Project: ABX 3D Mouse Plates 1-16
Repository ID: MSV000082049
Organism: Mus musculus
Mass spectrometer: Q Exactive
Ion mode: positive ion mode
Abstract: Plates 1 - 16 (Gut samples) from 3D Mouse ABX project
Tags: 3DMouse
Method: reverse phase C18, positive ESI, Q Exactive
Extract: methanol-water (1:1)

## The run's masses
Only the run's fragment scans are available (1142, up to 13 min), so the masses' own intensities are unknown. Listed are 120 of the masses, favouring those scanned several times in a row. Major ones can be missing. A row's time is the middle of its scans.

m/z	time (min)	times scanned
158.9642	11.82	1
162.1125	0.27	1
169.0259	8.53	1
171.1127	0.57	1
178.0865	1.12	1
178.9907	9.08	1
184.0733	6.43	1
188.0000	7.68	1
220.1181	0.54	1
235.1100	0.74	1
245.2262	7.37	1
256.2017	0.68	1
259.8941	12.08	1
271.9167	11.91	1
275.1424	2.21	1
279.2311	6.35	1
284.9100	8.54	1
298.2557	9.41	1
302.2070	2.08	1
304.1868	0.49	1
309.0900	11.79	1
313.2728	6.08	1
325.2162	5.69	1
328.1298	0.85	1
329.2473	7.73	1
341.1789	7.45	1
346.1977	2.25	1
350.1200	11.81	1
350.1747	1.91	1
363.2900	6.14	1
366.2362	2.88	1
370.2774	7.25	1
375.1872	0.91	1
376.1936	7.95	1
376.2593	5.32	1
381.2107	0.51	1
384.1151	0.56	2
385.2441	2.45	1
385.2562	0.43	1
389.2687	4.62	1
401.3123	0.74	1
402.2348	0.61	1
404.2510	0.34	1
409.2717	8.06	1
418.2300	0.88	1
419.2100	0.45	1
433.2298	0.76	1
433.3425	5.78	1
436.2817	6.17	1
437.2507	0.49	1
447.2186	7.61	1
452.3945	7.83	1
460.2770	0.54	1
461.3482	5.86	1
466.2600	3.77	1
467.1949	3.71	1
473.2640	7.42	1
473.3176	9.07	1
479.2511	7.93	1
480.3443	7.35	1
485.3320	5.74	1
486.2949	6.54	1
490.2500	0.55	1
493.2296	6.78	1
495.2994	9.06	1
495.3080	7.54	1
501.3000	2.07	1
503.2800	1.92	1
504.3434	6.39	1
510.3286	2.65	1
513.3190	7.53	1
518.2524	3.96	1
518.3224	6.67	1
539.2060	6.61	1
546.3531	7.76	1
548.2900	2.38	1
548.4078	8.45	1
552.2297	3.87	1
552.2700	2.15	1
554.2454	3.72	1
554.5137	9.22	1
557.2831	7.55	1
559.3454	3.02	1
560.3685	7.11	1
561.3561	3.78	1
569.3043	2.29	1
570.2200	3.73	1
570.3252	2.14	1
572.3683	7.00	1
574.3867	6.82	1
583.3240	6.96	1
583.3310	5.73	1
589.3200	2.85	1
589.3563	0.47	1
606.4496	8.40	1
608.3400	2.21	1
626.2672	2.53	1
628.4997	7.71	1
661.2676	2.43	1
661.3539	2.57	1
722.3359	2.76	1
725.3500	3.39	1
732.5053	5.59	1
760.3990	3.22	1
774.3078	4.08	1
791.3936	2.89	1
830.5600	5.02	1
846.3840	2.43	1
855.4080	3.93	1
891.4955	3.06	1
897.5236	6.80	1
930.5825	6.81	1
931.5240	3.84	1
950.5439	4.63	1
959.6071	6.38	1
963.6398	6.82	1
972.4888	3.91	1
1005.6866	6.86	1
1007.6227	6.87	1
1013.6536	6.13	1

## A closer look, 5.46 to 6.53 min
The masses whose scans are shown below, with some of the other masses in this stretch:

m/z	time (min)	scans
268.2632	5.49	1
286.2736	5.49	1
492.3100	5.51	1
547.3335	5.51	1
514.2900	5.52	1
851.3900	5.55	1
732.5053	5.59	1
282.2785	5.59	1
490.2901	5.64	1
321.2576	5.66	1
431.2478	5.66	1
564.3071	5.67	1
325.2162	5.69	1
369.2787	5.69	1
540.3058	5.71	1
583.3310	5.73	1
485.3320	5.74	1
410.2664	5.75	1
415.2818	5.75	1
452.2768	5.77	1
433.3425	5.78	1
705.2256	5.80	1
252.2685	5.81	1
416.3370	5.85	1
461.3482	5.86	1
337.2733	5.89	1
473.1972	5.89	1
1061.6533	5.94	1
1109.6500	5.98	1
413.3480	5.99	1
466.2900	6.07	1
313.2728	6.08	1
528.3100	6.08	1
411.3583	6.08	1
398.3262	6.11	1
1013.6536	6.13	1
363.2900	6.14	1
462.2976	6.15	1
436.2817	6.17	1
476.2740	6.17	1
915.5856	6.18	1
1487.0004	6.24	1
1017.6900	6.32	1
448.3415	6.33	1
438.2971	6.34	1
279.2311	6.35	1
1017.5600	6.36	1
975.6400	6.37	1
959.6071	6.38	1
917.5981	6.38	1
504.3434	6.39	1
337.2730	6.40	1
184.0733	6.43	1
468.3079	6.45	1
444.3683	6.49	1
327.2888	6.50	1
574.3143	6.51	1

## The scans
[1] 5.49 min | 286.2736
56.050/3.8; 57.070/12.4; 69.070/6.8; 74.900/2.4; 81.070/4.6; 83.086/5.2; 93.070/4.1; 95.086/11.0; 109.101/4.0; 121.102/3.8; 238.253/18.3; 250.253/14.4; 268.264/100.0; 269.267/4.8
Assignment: Mass differences fit H2O to 268.264, 2 H2O to 250.253. Assigned ions: 268.264 C17H34NO+, 238.253 C16H32N+. Ion C17H36NO2+, likely [M+H]+ of C17H35NO2; structure open. Likely class: Organooxygen compounds.

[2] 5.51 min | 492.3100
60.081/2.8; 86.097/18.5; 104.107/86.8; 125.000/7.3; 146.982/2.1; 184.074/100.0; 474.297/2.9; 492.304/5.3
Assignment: Fragments: 184.074 C5H15NO4P+, 125.000 C2H6O4P+, 104.107 C5H14NO+, 86.097 C5H12N+. A weak lead: LPC 16:2, C24H46NO7P, [M+H]+.

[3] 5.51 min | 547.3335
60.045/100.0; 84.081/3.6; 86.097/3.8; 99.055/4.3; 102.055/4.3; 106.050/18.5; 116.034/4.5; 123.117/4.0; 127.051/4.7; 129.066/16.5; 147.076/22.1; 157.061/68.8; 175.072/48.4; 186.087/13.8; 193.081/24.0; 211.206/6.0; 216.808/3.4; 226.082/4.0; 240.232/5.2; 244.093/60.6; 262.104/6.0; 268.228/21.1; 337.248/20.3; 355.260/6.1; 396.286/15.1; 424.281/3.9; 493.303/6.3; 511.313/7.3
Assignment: Assigned ions: 157.061 C6H9N2O3+, 60.045 C2H6NO+. Ion C25H47N4O9+, likely [M+H]+ of C25H46N4O9; structure open.
Candidates for C25H46N4O9 [M+H]+, with the chance of each: CCCCCCCCCCCCCC(=O)NCC(=O)NC(CO)C(=O)NC(CO)C(=O)NC(CO)C(=O)O (in silico): 0.15 | something else: 0.85

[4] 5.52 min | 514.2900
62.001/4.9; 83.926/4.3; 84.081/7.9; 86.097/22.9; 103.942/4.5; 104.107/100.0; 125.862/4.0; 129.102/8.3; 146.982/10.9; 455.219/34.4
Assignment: Elutes with scan 2, and the two masses fit one molecule, C24H46NO7P, as [M+H]+ there and [M+Na]+ here. Peaks explained: 455.219 C21H37NaO7P+, 104.107 C5H14NO+, 86.097 C5H12N+. Lipid LPC 16:2 (C24H46NO7P, [M+Na]+); chains and positions are not fixed.

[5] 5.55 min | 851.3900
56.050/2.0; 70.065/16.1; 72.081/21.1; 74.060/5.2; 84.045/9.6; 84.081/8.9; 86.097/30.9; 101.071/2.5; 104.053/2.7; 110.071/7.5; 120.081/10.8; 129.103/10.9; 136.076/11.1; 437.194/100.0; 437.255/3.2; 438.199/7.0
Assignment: Small ions: 136.076 C8H10NO+, 120.081 C8H10N+, 86.097 C5H12N+, 72.081 C4H10N+, 70.065 C4H8N+. Commonly read as 86.097 (leucine or isoleucine immonium), 70.065 (proline immonium), though other structures fit.

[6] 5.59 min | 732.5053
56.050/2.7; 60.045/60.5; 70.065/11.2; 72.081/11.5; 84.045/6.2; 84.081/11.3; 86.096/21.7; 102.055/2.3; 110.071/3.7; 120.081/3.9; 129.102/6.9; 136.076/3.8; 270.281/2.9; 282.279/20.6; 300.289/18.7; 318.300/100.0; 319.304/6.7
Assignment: Small ions: 86.096 C5H12N+, 84.081 C5H10N+, 72.081 C4H10N+, 70.065 C4H8N+, 60.045 C2H6NO+. Commonly read as 86.096 (leucine or isoleucine immonium), though other structures fit.

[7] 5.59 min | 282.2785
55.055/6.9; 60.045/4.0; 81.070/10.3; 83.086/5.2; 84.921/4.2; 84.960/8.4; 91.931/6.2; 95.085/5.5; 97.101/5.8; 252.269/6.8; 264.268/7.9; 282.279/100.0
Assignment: Mass differences fit H2O to 264.268, CH2O to 252.269. Fragment formulas: 264.268 C18H34N+, 252.269 C17H34N+, 81.070 C6H9+, 55.055 C4H7+. A weak lead: SPB 18:1;O2, C18H37NO2, [M+H-H2O]+.

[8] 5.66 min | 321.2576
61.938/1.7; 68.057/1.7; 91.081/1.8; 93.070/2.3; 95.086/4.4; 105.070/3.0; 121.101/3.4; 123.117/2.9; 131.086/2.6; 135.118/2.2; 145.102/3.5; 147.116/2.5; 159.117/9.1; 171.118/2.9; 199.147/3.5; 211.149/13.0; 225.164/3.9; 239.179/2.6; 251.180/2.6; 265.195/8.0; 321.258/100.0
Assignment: Mass differences fit C4H8 to 265.195. Assigned product ions: 265.195 C20H25+, 225.164 C17H21+, 211.149 C16H19+, 159.117 C12H15+, 145.102 C11H13+, 95.086 C7H11+. Best ion formula, uncertain: C24H33+.
Candidates for C24H36O2 [M+H-2H2O]+, with the chance of each: CC12CCC(O)CC1=CC(O)C1C2CCC2(C)C(C3=CCCC3)CCC12: 0.27 | CC12CCC(C3=CCCC3)CC1=CC(O)C1C2CCC2(C)C(O)CCC12: 0.08 | something else: 0.65

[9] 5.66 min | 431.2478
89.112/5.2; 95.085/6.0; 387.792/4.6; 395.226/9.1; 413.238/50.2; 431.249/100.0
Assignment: Mass differences fit H2O to 413.238. Best ion formula, uncertain: C28H32FN2O+. A better scan would help confirm this.

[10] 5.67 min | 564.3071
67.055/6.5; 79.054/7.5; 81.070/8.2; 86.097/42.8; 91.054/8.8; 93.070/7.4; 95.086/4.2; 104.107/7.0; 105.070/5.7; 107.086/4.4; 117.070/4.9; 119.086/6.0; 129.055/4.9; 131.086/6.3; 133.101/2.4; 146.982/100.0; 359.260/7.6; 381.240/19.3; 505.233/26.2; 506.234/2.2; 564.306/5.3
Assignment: Mass differences fit C3H9N to 505.233. Fragments: 505.233 C25H39NaO7P+, 146.982 C2H5NaO4P+, 86.097 C5H12N+. Probably LPC 20:5, C28H48NO7P, as [M+Na]+.

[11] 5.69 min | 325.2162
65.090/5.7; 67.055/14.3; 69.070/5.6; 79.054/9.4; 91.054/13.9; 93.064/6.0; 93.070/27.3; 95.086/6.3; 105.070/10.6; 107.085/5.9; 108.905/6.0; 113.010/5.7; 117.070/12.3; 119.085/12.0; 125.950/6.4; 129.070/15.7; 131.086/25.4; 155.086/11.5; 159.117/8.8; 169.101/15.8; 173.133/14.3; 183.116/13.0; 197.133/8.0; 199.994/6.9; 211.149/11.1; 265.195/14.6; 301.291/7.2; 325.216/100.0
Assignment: Fragments: 131.086 C10H11+, 93.070 C7H9+. Composition C22H29O2+; not identified further.

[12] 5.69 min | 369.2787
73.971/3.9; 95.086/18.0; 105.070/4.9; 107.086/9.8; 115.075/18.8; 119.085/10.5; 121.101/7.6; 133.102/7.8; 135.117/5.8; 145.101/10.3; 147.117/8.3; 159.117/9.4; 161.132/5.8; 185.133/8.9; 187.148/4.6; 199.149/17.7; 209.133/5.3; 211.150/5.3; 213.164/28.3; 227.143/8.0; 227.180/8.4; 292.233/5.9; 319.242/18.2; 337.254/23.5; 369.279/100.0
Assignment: Mass differences fit CH4O to 337.254. Assigned ions: 337.254 C24H33O+, 213.164 C16H21+. Ion C25H37O2+, likely [M+H-2H2O]+ of C25H40O4; structure open.

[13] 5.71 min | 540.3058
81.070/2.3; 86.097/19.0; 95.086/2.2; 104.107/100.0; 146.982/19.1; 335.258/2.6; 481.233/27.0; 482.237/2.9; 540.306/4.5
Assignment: Mass differences fit C3H9N to 481.233. Assigned product ions: 481.233 C23H39NaO7P+, 104.107 C5H14NO+. Ion C26H48NNaO7P+, likely [M+Na]+ of C26H48NO7P; structure open. Likely class: Glycerophospholipids.

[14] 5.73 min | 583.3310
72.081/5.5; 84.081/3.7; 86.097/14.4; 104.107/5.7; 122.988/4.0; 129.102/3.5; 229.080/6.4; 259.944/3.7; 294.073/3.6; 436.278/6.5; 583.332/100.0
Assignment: Small ions: 104.107 C5H14NO+, 86.097 C5H12N+, 84.081 C5H10N+, 72.081 C4H10N+. Commonly read as 104.107 (choline), 86.097 (leucine or isoleucine immonium), 84.081 (lysine or pipecolate immonium), though other structures fit.

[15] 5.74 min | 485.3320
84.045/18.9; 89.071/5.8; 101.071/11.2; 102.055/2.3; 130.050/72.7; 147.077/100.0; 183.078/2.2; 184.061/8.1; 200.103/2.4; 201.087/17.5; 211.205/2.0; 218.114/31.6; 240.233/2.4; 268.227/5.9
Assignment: Ion C24H45N4O6+, likely [M+H]+ of C24H44N4O6; structure open. Likely class: Carboxylic acids and derivatives.
Candidates for C24H44N4O6 [M+H]+, with the chance of each: CCCCCCCCCCCCCC(=O)NCC(=O)NC(C)C(=O)NC(CCC(N)=O)C(=O)O: 0.49 | something else: 0.51

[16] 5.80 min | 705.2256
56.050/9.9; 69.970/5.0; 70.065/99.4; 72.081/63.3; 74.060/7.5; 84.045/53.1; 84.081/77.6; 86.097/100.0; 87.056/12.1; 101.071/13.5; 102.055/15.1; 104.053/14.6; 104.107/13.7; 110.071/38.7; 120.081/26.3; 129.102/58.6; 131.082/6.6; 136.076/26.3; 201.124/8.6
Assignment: Small ions: 86.097 C5H12N+, 84.081 C5H10N+, 84.045 C4H6NO+, 72.081 C4H10N+, 70.065 C4H8N+. Commonly read as 86.097 (leucine or isoleucine immonium), 84.081 (lysine or pipecolate immonium), 84.045 (glutamate or glutamine fragment), though other structures fit.

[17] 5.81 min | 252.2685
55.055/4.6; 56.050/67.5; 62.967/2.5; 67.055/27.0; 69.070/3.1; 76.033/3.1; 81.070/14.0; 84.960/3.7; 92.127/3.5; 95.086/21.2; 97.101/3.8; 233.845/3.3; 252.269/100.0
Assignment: Composition C17H34N+; not identified further.

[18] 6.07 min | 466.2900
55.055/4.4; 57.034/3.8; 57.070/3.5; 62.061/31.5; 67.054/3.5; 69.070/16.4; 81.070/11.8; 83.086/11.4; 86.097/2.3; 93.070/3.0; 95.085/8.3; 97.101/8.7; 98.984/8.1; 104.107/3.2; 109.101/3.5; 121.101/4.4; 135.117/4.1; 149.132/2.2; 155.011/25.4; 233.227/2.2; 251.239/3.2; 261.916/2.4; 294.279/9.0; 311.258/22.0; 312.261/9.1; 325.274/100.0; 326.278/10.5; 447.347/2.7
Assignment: Peaks explained: 325.274 C20H37O3+, 155.011 C3H8O5P+, 62.061 C2H8NO+. Lipid LPE 17:1 (C22H44NO7P, [M+H]+); chains and positions are not fixed.

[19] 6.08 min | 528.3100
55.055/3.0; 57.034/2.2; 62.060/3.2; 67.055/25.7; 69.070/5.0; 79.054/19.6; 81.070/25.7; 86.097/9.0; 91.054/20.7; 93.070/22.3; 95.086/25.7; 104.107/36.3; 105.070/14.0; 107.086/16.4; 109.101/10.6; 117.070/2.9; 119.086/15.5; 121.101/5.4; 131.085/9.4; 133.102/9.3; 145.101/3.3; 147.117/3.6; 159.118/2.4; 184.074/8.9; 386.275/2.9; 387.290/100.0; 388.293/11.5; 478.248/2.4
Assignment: Fragments: 387.290 C25H39O3+, 104.107 C5H14NO+. Composition C27H47NO7P+; not identified further. Likely class: Glycerophospholipids.

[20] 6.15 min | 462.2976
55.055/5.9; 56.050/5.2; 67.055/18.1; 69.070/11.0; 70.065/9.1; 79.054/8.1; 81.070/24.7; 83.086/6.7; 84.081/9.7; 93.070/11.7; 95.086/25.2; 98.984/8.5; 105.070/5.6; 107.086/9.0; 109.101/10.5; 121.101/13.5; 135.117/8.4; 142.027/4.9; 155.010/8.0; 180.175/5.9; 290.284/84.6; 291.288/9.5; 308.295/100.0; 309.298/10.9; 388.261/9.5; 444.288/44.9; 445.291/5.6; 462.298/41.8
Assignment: Assigned ions: 444.288 C23H43NO5P+, 308.295 C20H38NO+, 290.284 C20H36N+, 95.086 C7H11+. Composition C23H45NO6P+; not identified further. Likely class: Glycerophospholipids.

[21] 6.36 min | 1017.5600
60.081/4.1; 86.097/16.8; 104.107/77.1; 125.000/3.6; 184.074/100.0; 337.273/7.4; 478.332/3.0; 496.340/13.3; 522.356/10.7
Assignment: Small ions: 104.107 C5H14NO+, 86.097 C5H12N+. Commonly read as 104.107 (choline), though other structures fit.

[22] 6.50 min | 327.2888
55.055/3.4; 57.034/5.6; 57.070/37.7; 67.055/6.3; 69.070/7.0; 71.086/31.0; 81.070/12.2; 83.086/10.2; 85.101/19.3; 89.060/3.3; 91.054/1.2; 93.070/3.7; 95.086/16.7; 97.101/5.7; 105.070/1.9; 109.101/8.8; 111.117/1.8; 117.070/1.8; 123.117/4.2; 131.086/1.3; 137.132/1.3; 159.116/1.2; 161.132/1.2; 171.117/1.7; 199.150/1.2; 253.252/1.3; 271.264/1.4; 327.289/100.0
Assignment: Fragments: 71.086 C5H11+, 57.070 C4H9+. Composition C20H39O3+; not identified further. Likely class: Glycerolipids.

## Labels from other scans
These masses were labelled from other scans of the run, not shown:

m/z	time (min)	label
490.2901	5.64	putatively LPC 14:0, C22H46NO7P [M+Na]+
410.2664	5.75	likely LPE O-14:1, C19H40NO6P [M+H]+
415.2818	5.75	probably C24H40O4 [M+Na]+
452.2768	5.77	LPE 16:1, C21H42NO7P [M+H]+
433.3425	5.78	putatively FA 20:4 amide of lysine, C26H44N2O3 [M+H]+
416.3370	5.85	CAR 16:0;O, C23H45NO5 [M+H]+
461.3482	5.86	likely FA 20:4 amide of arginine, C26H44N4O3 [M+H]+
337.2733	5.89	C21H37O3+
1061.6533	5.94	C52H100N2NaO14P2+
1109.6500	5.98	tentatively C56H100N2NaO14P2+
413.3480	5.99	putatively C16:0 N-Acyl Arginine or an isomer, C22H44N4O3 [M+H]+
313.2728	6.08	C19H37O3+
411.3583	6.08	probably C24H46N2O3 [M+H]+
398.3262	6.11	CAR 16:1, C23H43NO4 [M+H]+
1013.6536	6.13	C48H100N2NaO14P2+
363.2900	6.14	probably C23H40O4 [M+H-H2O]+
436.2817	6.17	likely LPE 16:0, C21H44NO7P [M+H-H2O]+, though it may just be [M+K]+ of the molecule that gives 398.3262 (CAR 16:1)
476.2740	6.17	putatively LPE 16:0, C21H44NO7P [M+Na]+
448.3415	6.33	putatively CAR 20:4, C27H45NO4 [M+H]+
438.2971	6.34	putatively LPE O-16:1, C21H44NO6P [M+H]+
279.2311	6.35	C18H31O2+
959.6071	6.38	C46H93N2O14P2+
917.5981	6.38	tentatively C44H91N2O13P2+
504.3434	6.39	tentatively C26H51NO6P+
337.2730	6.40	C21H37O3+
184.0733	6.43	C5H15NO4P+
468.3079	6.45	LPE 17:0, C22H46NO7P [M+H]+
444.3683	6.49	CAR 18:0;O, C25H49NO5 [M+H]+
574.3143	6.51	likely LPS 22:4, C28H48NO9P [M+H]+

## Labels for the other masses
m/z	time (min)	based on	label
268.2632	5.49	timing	probably [M+H-H2O]+ of the molecule that gives 286.2736 (C17H35NO2)
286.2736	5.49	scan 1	probably C17H35NO2 [M+H]+
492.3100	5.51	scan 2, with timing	probably [M+H]+ of the molecule that gives 514.2900 (LPC 16:2)
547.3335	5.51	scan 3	probably C25H46N4O9 [M+H]+
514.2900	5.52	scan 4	LPC 16:2, C24H46NO7P [M+Na]+
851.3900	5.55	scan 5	no label
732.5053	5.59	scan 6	no label
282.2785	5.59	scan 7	tentatively SPB 18:1;O2, C18H37NO2 [M+H-H2O]+
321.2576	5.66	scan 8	tentatively C24H33+
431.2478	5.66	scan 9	tentatively C28H32FN2O+
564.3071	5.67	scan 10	likely LPC 20:5, C28H48NO7P [M+Na]+
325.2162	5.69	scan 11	C22H29O2+
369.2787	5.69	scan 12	probably C25H40O4 [M+H-2H2O]+
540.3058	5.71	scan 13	probably C26H48NO7P [M+Na]+
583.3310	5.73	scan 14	no label
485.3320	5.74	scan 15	probably C24H44N4O6 [M+H]+
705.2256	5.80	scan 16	no label
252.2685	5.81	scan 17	C17H34N+
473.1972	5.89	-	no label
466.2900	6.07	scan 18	LPE 17:1, C22H44NO7P [M+H]+
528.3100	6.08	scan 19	C27H47NO7P+
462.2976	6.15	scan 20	C23H45NO6P+
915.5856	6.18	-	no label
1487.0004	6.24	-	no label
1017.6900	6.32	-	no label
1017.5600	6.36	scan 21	no label
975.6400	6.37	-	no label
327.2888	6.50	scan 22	C20H39O3+

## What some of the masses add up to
- At 5.49 min, 2 masses probably come from one molecule, C17H35NO2: 286.2736 [M+H]+ and 268.2632 [M+H-H2O]+.
- At 5.52 min, 2 masses probably come from one molecule, LPC 16:2 (C24H46NO7P): 514.2900 [M+Na]+ and 492.3100 [M+H]+.